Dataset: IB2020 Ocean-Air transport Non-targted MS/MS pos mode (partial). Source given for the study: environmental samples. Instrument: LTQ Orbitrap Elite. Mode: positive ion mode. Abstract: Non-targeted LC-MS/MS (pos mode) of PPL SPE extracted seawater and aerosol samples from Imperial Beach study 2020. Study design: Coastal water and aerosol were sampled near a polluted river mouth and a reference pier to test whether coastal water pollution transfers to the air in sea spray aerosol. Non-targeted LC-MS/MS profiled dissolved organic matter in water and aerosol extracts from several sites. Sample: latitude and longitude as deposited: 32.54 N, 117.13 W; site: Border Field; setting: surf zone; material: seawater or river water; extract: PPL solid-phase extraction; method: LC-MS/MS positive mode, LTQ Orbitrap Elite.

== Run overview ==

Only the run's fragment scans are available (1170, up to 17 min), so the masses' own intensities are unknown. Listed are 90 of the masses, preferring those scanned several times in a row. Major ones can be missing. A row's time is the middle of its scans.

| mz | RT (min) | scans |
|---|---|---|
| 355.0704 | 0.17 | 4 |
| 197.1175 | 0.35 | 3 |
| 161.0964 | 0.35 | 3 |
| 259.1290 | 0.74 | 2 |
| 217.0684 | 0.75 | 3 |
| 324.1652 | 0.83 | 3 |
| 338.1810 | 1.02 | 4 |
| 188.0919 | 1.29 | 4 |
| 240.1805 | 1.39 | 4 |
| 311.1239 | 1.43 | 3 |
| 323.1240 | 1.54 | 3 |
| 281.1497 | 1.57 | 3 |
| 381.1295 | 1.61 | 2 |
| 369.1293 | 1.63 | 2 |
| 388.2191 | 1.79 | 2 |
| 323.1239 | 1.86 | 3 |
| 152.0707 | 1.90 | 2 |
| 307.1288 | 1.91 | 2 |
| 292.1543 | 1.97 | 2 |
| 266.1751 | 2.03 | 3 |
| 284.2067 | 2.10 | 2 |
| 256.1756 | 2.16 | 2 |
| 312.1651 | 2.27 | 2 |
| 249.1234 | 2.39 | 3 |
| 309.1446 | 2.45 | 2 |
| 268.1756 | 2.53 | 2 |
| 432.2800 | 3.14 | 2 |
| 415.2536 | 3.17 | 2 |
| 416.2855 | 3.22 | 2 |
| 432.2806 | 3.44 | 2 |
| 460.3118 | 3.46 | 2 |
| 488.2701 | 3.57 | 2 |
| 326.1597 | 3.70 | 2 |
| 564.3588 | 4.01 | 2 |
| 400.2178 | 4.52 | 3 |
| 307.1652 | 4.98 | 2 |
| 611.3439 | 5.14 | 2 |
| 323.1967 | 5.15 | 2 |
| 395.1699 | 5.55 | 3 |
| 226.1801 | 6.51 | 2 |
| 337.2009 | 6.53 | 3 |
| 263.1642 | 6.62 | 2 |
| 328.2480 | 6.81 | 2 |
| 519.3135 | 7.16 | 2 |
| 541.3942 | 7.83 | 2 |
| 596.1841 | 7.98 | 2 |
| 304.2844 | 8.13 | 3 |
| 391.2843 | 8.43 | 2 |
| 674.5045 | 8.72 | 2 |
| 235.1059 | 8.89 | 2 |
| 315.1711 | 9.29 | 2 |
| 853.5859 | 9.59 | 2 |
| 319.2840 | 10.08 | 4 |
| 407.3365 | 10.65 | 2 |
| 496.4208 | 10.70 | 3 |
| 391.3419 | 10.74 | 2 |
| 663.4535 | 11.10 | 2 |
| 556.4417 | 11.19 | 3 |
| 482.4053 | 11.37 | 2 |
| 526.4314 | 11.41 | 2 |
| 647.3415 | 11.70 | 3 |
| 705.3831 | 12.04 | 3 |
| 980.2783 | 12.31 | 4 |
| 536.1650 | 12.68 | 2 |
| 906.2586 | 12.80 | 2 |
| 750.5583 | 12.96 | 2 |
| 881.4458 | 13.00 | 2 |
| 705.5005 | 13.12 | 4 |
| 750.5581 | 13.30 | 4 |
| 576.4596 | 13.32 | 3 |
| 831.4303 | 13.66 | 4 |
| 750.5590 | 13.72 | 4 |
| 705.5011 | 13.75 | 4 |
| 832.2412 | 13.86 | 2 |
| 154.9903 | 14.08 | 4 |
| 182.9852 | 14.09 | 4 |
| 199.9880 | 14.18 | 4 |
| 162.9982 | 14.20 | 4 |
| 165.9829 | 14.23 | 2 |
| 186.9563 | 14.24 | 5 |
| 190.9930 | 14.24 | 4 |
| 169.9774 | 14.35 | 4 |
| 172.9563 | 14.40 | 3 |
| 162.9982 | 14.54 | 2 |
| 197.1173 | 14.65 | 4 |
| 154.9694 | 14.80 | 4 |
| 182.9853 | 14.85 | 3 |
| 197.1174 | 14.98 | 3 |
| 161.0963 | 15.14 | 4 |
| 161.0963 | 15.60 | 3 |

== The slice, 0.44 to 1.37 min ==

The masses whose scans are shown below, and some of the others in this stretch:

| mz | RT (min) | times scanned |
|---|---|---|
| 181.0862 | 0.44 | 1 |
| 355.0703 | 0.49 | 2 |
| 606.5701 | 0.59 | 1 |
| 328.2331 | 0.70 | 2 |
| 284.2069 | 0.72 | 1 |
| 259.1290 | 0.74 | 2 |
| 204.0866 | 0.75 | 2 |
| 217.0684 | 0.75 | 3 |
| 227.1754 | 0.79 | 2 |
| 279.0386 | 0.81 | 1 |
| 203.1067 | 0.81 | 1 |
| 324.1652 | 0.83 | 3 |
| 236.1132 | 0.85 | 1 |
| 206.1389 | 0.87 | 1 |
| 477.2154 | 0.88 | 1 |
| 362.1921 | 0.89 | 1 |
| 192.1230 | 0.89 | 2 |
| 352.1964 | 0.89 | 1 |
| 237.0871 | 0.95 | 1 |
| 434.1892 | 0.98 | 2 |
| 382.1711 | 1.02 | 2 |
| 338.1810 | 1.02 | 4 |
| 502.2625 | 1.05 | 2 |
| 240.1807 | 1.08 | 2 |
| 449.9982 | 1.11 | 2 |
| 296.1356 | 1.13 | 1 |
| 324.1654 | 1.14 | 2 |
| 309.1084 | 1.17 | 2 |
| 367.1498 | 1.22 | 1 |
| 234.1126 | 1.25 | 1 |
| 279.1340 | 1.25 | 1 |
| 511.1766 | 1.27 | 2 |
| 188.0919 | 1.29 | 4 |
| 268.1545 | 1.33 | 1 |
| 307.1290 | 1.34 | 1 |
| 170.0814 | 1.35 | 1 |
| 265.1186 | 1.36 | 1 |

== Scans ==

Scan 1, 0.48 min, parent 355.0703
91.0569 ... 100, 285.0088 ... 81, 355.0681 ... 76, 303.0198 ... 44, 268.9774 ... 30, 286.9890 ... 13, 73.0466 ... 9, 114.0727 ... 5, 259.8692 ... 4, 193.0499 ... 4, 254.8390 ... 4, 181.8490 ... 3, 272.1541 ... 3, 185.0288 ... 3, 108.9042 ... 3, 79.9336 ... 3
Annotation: Likely siloxane background ion.

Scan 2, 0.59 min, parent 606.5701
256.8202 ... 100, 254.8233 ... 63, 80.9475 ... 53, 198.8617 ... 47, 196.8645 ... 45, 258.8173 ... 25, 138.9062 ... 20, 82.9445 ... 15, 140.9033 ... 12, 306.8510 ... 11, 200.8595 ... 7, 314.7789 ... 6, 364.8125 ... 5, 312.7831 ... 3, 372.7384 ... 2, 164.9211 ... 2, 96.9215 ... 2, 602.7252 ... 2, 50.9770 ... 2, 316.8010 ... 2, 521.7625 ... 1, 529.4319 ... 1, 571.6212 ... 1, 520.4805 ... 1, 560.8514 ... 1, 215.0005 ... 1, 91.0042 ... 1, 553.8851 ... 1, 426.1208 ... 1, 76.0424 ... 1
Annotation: Likely inorganic or metal-containing ion.

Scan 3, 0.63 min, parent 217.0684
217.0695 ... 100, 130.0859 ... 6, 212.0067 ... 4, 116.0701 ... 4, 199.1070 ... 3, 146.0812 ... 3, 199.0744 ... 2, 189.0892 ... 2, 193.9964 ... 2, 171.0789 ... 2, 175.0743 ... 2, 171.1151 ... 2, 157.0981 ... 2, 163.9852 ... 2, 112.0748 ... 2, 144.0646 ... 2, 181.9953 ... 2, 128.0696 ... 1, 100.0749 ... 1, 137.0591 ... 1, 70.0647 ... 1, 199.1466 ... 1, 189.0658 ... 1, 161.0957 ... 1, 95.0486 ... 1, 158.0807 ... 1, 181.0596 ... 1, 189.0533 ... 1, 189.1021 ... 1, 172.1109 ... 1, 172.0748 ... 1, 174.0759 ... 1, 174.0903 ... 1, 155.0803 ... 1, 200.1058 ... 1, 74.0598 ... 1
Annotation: Small ions: 144.0646 C6H10NO3+, 95.0486 C6H7O+, 74.0598 C3H8NO+, 70.0647 C4H8N+. Commonly read as 70.0647 (proline immonium), though other structures fit. No confident formula. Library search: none.

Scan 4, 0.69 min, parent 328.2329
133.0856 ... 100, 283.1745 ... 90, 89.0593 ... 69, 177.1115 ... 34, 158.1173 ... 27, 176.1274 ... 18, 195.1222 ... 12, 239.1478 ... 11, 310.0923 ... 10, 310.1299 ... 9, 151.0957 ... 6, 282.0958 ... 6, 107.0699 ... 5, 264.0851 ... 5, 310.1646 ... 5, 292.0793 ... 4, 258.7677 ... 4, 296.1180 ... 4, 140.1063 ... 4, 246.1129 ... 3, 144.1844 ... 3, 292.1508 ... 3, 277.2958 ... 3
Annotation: Tentative composition C14H34NO7+. Class: Organooxygen compounds.
Fragment ions:
  89.0593 C4H9O2+
  107.0699 C4H11O3+
  133.0856 C6H13O3+
  151.0957 C6H15O4+
  158.1173 C8H16NO2+
  176.1274 C8H18NO3+
  177.1115 C8H17O4+
  195.1222 C8H19O5+
  239.1478 C10H23O6+
  283.1745 C12H27O7+

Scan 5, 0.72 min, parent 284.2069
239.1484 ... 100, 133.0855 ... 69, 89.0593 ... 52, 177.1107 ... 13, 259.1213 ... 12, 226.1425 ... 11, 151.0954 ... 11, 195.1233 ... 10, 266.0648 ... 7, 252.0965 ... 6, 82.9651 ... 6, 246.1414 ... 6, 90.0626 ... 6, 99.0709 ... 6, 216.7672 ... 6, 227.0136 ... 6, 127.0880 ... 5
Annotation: Ion C12H30NO6+, likely [M+NH4]+ of C12H26O6; structure open. This scan alone may not settle the call.
Fragment ions:
  89.0593 C4H9O2+
  133.0855 C6H13O3+
  151.0954 C6H15O4+
  239.1484 C10H23O6+

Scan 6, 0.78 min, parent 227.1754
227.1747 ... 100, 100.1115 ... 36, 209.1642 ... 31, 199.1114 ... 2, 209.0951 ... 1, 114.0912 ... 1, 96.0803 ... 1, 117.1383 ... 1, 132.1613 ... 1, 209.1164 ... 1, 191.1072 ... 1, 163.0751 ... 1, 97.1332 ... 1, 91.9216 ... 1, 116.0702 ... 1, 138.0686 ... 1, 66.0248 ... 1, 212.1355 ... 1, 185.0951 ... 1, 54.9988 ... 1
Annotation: Ion C12H23N2O2+, likely [M+H]+ of C12H22N2O2; structure open.
Fragment ions:
  100.1115 C6H14N+
  209.1642 C12H21N2O+
  227.1747 C12H23N2O2+ precursor
Chance of each structure for C12H22N2O2 [M+H]+:
  42% 1,8-diazacyclotetradeca-7,14-diene-7,14-diol, OC1=NCCCCCC(O)=NCCCCC1
  11% 1,8-diazacyclotetradecane-2,7-dione, O=C1CCCCC(=O)NCCCCCCN1
  6% 6-(3,4,5,6-tetrahydro-2H-azepin-7-ylamino)hexanoic acid, O=C(O)CCCCCNC1=NCCCCC1
  41% other

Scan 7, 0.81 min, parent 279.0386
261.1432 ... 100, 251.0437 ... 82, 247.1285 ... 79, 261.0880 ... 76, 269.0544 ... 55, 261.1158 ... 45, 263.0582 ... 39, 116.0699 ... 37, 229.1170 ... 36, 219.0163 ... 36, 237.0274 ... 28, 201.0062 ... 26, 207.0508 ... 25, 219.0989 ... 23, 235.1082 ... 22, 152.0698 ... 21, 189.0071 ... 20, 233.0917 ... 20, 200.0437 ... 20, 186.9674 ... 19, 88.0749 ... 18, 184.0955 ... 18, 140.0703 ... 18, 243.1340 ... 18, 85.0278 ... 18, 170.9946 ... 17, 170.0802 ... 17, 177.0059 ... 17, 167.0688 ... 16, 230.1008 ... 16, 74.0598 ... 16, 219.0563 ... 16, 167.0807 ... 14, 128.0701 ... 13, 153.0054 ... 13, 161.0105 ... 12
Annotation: Neutral losses: CO to 251.0437, C2H2O to 237.0274, C2H4O2 to 219.0163. Small ions: 170.0802 C8H12NO3+, 167.0807 C8H11N2O2+, 140.0703 C7H10NO2+, 128.0701 C6H10NO2+, 116.0699 C5H10NO2+, 88.0749 C4H10NO+, 85.0278 C4H5O2+, 74.0598 C3H8NO+. No confident formula. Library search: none.

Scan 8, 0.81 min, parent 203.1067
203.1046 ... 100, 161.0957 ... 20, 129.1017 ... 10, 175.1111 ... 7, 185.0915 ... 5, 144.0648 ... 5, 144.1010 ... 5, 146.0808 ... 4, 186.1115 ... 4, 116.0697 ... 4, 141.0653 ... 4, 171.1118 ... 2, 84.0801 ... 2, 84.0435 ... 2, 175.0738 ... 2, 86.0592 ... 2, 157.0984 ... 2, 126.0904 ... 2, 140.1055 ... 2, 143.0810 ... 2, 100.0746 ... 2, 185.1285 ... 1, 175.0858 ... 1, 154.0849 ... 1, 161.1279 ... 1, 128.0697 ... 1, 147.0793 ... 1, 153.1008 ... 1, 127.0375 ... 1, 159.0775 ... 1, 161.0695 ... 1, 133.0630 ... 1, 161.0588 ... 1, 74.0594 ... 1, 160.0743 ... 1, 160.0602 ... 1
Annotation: Neutral losses: CO to 175.1111, C2H4 to 175.0738, C2H2O to 161.0957. Small ions: 129.1017 C6H13N2O+, 84.0801 C5H10N+. No confident formula. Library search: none.

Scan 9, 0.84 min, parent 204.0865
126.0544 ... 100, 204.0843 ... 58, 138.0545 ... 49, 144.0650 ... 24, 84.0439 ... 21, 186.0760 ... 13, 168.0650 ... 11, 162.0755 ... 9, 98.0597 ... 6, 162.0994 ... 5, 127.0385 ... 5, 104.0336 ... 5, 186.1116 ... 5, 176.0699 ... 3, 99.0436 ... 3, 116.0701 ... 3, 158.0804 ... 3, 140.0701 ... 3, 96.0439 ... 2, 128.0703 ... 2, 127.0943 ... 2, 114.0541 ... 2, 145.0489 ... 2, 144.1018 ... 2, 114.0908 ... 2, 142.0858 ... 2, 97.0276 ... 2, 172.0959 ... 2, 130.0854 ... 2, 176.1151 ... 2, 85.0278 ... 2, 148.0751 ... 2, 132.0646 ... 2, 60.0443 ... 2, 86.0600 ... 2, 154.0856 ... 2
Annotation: Neutral losses: H2O to 186.0760, 2 H2O to 168.0650, C2H4O2 to 144.0650. Small ions: 162.0755 C6H12NO4+, 144.0650 C6H10NO3+, 138.0545 C7H8NO2+, 127.0385 C6H7O3+, 126.0544 C6H8NO2+, 104.0336 C3H6NO3+, 98.0597 C5H8NO+, 84.0439 C4H6NO+. Commonly read as 84.0439 (glutamate or glutamine fragment), though other structures fit. No confident formula. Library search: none.

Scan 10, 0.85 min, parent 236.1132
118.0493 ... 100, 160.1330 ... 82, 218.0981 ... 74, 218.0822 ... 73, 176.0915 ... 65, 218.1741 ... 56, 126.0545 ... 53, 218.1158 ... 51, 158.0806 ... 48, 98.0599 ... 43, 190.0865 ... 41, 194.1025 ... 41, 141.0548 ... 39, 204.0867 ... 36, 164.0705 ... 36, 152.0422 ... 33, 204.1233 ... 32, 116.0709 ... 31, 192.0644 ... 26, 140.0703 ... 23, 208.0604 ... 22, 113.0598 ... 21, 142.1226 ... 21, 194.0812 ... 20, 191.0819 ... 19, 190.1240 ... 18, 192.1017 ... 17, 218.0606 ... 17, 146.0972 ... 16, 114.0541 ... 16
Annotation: Ion C9H18NO6+, likely [M+H]+ of C9H17NO6; structure open.
Fragment ions:
  98.0599 C5H8NO+
  113.0598 C6H9O2+
  114.0541 C5H8NO2+
  116.0709 C5H10NO2+
  118.0493 C4H8NO3+
  126.0545 C6H8NO2+
  140.0703 C7H10NO2+
  141.0548 C7H9O3+
  158.0806 C7H12NO3+
  164.0705 C9H10NO2+
  176.0915 C7H14NO4+
  194.1025 C7H16NO5+
  204.0867 C8H14NO5+
Chance of each structure for C9H17NO6 [M+H]+:
  4% CC(=O)OC(C)C(NC(C)C(O)O)C(=O)O
  4% CC(NC(CCCC(=O)O)C(=O)O)C(O)O
  3% O=C(O)CCCC(NCC(O)CO)C(=O)O
  89% other

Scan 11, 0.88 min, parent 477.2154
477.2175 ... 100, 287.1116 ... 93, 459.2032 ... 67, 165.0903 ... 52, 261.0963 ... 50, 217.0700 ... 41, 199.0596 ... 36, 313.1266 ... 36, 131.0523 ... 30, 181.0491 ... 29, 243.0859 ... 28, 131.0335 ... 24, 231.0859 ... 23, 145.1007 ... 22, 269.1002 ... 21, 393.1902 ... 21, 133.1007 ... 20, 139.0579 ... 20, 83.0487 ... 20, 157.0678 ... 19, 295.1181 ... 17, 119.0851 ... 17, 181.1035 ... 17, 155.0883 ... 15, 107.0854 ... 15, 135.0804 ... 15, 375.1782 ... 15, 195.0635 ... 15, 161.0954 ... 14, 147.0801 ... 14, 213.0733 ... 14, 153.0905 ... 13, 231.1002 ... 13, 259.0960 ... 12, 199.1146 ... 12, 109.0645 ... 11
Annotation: Neutral losses: H2O to 459.2032. Small ions: 145.1007 C11H13+, 135.0804 C9H11O+, 133.1007 C10H13+, 131.0335 C5H7O4+, 119.0851 C9H11+, 109.0645 C7H9O+, 107.0854 C8H11+, 83.0487 C5H7O+. Candidate ion formulas, none certain: C22H37O9S+ 0.24. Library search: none.

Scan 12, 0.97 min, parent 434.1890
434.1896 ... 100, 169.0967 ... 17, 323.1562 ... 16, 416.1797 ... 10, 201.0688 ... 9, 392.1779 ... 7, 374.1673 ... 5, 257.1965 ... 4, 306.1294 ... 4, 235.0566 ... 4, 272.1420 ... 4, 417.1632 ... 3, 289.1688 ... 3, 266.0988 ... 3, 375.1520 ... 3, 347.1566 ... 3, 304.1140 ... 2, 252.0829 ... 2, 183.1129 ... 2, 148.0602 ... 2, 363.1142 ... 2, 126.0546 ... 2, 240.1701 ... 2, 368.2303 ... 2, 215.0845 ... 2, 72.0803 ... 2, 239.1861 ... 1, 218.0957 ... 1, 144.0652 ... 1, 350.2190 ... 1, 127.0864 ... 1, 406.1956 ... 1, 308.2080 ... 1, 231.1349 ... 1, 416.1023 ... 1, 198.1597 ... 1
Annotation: Neutral losses: C2H2O to 392.1779, C2H4O2 to 374.1673. Small ions: 169.0967 C8H13N2O2+, 148.0602 C5H10NO4+, 144.0652 C6H10NO3+, 127.0864 C6H11N2O+, 126.0546 C6H8NO2+, 72.0803 C4H10N+. No confident formula. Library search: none.

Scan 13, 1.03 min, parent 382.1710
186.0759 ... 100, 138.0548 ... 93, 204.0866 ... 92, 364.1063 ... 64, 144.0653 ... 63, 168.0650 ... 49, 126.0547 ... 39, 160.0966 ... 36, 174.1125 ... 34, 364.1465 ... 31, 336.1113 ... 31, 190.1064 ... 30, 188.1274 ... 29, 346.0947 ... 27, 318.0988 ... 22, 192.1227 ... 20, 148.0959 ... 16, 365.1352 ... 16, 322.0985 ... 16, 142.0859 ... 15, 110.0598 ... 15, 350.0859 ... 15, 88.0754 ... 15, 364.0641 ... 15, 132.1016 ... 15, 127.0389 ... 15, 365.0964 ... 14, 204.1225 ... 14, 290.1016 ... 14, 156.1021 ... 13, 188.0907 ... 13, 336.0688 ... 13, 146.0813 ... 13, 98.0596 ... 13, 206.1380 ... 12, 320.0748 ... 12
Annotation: Ion C15H28NO10+, likely [M+H]+ of C15H27NO10; structure open.
Fragment ions:
  88.0754 C4H10NO+
  98.0596 C5H8NO+
  110.0598 C6H8NO+
  126.0547 C6H8NO2+
  127.0389 C6H7O3+
  132.1016 C6H14NO2+
  138.0548 C7H8NO2+
  142.0859 C7H12NO2+
  144.0653 C6H10NO3+
  146.0813 C6H12NO3+
  148.0959 C6H14NO3+
  156.1021 C8H14NO2+
  160.0966 C7H14NO3+
  168.0650 C8H10NO3+
  174.1125 C8H16NO3+
  186.0759 C8H12NO4+
  188.0907 C8H14NO4+
  188.1274 C9H18NO3+
  190.1064 C8H16NO4+
  192.1227 C8H18NO4+
  204.0866 C8H14NO5+
  204.1225 C9H18NO4+
  206.1380 C9H20NO4+
Chance of each structure for C15H27NO10 [M+H]+:
  10% alpha-Fucp-(1->3)-GlcpNAcOMe, COC1OC(CO)C(O)C(OC2OC(C)C(O)C(O)C2O)C1NC(C)=O
  4% COC1OC(CO)C(OC2OC(C)C(O)C(O)C2O)C(O)C1NC(C)=O
  86% other

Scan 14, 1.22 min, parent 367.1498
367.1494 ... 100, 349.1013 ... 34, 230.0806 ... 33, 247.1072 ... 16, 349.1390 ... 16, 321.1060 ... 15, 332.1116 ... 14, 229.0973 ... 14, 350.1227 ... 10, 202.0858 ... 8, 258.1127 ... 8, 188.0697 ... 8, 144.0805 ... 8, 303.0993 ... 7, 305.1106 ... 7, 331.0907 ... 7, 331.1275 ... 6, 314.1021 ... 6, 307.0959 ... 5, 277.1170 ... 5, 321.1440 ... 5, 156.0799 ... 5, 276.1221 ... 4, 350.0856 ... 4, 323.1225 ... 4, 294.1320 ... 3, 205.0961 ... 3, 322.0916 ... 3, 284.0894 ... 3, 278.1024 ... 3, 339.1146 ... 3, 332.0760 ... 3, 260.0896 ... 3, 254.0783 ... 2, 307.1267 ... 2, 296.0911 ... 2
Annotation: Composition C17H23N2O7+; not identified further.
Fragment ions:
  144.0805 C10H10N+
  156.0799 C11H10N+
  188.0697 C11H10NO2+
  202.0858 C12H12NO2+
  205.0961 C11H13N2O2+
  229.0973 C13H13N2O2+
  230.0806 C13H12NO3+
  247.1072 C13H15N2O3+
  276.1221 C15H18NO4+
  277.1170 C14H17N2O4+
  278.1024 C14H16NO5+
  294.1320 C15H20NO5+
  296.0911 C17H14NO4+
  307.1267 C15H19N2O5+
  314.1021 C17H16NO5+
  321.1060 C15H17N2O6+
  321.1440 C16H21N2O5+
  322.0916 C15H16NO7+
  323.1225 C15H19N2O6+
  331.1275 C17H19N2O5+
  332.1116 C17H18NO6+
  349.1390 C17H21N2O6+
  350.1227 C17H20NO7+
  367.1494 C17H23N2O7+ precursor

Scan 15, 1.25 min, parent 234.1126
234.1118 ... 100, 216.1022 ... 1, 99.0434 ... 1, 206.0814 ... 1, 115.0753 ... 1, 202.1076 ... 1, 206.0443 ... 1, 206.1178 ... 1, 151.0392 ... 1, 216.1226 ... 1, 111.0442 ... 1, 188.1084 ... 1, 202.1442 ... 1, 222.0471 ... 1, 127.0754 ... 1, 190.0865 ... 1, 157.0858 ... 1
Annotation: Composition C13H16NO3+; not identified further.
Fragment ions:
  99.0434 C5H7O2+
  111.0442 C6H7O2+
  115.0753 C6H11O2+
  127.0754 C7H11O2+
  151.0392 C8H7O3+
  157.0858 C8H13O3+
  190.0865 C11H12NO2+
  206.0814 C11H12NO3+
  206.1178 C12H16NO2+
  234.1118 C13H16NO3+ precursor

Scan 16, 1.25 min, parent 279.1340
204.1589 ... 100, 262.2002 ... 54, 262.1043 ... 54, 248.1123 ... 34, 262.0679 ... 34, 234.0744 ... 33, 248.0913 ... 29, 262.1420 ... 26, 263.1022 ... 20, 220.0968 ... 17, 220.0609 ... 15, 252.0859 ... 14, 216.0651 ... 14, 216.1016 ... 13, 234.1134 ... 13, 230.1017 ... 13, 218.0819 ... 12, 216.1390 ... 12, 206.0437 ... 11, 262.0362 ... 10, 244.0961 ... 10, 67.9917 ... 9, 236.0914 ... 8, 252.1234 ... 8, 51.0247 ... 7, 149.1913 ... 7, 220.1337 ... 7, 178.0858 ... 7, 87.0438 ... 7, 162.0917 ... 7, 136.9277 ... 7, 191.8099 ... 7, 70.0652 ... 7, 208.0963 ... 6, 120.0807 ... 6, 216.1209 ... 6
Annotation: Neutral losses: CH5N to 248.0913, C2H7N to 234.0744, C3H9N to 220.0609. Small ions: 120.0807 C8H10N+, 87.0438 C4H7O2+, 70.0652 C4H8N+. No confident formula. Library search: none.

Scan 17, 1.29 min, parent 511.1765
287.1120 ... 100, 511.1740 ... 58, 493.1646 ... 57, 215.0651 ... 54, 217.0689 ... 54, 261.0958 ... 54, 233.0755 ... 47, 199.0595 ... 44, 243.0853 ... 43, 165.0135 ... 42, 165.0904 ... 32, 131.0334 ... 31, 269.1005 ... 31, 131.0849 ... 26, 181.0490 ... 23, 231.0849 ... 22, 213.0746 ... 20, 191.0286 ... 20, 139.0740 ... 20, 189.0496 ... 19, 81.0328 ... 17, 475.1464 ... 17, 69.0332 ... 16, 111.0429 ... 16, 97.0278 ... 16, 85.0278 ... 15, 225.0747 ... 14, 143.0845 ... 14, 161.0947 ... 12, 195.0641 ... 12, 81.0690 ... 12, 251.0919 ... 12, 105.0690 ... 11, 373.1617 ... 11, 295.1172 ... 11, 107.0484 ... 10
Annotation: Neutral losses: H2O to 493.1646. Small ions: 143.0845 C11H11+, 131.0849 C10H11+, 131.0334 C5H7O4+, 107.0484 C7H7O+, 105.0690 C8H9+, 97.0278 C5H5O2+, 85.0278 C4H5O2+, 69.0332 C4H5O+. No confident formula. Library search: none.

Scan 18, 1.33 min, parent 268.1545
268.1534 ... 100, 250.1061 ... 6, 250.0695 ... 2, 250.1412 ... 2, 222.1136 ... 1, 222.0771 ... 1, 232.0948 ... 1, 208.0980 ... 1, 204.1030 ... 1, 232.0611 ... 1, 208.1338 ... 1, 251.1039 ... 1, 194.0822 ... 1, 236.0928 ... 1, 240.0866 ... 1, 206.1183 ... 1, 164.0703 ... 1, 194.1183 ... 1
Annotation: Composition C14H22NO4+; not identified further. This scan alone may not settle the call.

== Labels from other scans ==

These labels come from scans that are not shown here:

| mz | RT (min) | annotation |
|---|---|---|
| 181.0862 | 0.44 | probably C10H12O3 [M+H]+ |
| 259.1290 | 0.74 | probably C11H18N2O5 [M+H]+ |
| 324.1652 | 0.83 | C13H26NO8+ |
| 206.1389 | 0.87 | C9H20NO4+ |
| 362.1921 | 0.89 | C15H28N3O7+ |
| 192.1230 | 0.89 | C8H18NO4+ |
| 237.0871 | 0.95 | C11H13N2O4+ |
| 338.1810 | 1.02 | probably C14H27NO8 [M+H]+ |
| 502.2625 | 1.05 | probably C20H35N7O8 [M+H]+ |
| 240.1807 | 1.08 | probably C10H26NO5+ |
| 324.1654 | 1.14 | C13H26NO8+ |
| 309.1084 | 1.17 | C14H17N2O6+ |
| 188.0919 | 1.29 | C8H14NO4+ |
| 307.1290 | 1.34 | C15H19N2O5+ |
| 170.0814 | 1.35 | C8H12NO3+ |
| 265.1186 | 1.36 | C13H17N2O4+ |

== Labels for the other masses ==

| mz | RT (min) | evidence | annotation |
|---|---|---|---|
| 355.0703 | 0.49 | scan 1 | probably a siloxane background ion |
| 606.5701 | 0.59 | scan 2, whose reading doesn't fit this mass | no label |
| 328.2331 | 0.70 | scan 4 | tentatively C14H34NO7+ |
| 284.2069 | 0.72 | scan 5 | probably C12H26O6 [M+NH4]+ |
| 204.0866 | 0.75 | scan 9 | no label |
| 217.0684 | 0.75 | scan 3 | no label |
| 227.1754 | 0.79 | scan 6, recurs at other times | probably C12H22N2O2 [M+H]+ (perhaps background, or a peak's tail) |
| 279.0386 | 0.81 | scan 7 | no label |
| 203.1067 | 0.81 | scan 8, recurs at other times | no label (perhaps background, or a peak's tail) |
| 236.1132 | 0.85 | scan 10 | probably C9H17NO6 [M+H]+ |
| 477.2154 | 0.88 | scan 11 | no label |
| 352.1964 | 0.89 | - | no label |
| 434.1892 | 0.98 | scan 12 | no label |
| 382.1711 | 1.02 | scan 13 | probably C15H27NO10 [M+H]+ |
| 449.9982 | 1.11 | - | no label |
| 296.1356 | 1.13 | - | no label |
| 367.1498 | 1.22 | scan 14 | C17H23N2O7+ |
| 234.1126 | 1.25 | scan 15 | C13H16NO3+ |
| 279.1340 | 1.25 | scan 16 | no label |
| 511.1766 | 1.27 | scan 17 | no label |
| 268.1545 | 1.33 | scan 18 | probably C14H22NO4+ |